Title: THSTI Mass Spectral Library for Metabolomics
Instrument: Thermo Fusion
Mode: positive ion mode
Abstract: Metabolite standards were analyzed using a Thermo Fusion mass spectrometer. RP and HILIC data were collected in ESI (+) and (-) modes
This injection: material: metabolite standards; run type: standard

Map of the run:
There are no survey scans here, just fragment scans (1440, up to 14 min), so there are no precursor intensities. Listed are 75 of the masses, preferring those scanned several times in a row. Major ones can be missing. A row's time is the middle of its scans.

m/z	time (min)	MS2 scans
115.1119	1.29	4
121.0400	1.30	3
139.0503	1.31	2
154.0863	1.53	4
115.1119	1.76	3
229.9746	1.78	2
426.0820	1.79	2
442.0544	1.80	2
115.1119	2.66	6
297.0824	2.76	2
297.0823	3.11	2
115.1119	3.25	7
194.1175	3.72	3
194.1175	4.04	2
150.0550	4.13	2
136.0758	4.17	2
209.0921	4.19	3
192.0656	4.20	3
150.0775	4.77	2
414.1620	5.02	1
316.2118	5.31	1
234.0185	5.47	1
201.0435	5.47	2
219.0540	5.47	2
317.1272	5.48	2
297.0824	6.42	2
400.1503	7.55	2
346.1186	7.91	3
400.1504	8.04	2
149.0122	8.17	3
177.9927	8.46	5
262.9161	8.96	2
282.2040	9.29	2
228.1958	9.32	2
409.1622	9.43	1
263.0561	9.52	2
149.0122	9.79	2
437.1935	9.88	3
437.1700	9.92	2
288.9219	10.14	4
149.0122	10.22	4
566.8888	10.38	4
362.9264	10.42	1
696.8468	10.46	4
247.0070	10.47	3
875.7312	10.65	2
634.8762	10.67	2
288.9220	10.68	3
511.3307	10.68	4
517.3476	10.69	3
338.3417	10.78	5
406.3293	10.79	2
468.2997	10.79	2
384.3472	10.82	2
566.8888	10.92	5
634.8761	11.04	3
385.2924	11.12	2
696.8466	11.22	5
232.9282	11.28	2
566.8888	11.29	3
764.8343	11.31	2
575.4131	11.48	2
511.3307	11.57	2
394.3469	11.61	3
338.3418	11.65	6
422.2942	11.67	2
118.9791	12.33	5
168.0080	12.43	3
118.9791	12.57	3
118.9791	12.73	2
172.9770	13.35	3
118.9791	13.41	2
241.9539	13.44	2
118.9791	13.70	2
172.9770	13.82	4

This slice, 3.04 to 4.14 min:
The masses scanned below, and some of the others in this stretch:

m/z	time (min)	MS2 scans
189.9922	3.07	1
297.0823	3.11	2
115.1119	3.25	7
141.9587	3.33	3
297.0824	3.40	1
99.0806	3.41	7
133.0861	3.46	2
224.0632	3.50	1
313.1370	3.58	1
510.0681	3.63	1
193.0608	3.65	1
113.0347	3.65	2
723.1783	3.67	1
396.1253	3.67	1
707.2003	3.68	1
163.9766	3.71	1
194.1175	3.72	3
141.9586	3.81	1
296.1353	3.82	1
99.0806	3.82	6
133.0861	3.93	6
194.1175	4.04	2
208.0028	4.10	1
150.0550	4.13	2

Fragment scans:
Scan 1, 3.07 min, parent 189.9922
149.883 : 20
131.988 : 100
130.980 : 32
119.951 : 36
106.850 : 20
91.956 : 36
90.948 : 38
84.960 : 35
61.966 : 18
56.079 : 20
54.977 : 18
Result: Likely inorganic or metal-containing ion.

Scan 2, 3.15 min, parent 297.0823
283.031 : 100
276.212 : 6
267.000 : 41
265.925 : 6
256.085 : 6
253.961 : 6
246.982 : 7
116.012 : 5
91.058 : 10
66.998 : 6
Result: Probably not a sample metabolite as such: iron adduct ion, FeC10H25O4S+.

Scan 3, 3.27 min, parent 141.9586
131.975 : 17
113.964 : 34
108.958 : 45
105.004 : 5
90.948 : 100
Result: Likely inorganic or metal-containing ion.

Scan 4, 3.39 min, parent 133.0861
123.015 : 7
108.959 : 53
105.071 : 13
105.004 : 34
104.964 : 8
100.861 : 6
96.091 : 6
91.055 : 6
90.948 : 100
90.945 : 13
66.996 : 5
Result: Best ion formula, uncertain: C6H13O3+. This scan alone may not settle the call. Some main peaks are unassigned, so the spectrum may be mixed.

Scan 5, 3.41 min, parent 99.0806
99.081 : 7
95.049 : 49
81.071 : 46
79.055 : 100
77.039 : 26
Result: Ion C6H11O+, likely [M+H]+ of C6H10O; structure open.

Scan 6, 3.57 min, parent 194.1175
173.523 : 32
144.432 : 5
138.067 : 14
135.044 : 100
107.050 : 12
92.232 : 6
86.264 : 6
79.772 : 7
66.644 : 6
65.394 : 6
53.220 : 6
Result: Composition C11H16NO2+; not identified further.
Annotated peaks: 107.050 C7H7O+ (C4H9NO lost) | 135.044 C8H7O2+ (C3H9N lost)

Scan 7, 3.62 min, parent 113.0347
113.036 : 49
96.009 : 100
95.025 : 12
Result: Ion C4H5N2O2+, likely [M+H]+ of C4H4N2O2; structure open. This scan alone may not settle the call.
Annotated peaks: 95.025 C4H3N2O+ (H2O lost) | 96.009 C4H2NO2+ (NH3 lost) | 113.036 C4H5N2O2+ (precursor)
Chance of each structure for C4H4N2O2 [M+H]+: Uracil, O=c1cc[nH]c(=O)[nH]1, p=43% | Cellocidin, NC(=O)C#CC(N)=O, p=6% | none of these, p=51%

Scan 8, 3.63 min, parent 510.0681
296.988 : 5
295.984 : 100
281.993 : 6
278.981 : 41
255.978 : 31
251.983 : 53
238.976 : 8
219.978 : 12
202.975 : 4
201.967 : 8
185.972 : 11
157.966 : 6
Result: Likely inorganic or metal-containing ion.

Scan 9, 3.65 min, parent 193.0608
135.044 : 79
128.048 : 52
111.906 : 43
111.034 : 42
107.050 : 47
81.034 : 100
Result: Ion C9H9N2O3+, likely [M+H]+ of C9H8N2O3; structure open.
Annotated peaks: 81.034 C5H5O+ | 107.050 C7H7O+ (C2H2N2O2 lost) | 135.044 C8H7O2+ (CH2N2O lost)

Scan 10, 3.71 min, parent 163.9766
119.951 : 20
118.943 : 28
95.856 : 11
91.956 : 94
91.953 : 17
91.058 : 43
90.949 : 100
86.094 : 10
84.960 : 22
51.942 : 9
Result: Likely inorganic or metal-containing ion.

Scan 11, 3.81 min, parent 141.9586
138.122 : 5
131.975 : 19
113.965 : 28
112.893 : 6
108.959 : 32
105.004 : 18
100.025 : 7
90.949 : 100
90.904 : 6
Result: Likely inorganic or metal-containing ion.

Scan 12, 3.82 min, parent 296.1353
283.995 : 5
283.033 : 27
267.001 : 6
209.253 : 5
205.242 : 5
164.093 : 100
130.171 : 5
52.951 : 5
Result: [M+H]+ of C12H17N5O4; best candidate, uncertain: N6,N6-Dimethyladenosine, CN(C)c1ncnc2c1ncn2C1OC(CO)C(O)C1O. Class: Purine nucleosides.
Annotated peaks: 164.093 C7H10N5+
Chance of each structure for C12H17N5O4 [M+H]+: N6,N6-Dimethyladenosine, CN(C)c1ncnc2c1ncn2C1OC(CO)C(O)C1O, p=53% | none of these, p=47%

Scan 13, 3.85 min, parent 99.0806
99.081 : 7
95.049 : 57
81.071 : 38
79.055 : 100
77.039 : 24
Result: Ion C6H11O+, likely [M+H]+ of C6H10O; structure open.

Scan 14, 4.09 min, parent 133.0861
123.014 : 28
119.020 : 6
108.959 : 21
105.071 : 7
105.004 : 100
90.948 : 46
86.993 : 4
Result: Best ion formula, uncertain: C6H13O3+. Some main peaks are unassigned, so the spectrum may be mixed.

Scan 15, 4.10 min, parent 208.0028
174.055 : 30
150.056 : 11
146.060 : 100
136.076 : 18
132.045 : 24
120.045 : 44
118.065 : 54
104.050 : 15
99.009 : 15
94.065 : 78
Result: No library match. Formula: undetermined.

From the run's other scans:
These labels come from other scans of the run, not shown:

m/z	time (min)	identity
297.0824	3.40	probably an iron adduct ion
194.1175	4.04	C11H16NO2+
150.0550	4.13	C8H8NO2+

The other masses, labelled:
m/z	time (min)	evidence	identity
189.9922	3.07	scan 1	probably an inorganic or metal-containing ion
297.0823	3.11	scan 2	probably an iron adduct ion
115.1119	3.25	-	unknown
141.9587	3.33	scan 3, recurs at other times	probably an inorganic or metal-containing ion (perhaps background, or a peak's tail)
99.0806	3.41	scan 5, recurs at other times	probably C6H10O [M+H]+ (perhaps background, or a peak's tail)
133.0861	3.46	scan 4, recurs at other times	tentatively C6H13O3+ (the spectrum may be mixed) (perhaps background, or a peak's tail)
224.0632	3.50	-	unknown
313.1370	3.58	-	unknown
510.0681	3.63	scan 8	probably an inorganic or metal-containing ion
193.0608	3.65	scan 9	probably C9H8N2O3 [M+H]+
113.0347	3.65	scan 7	probably C4H4N2O2 [M+H]+
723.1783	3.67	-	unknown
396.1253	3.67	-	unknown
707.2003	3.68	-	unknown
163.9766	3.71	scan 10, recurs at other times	probably an inorganic or metal-containing ion (perhaps background, or a peak's tail)
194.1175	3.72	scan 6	C11H16NO2+
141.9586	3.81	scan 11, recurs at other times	probably an inorganic or metal-containing ion (perhaps background, or a peak's tail)
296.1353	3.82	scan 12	tentatively N6,N6-Dimethyladenosine, C12H17N5O4 [M+H]+
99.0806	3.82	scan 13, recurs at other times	probably C6H10O [M+H]+ (perhaps background, or a peak's tail)
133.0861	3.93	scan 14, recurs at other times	tentatively C6H13O3+ (the spectrum may be mixed) (perhaps background, or a peak's tail)
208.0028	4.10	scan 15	unknown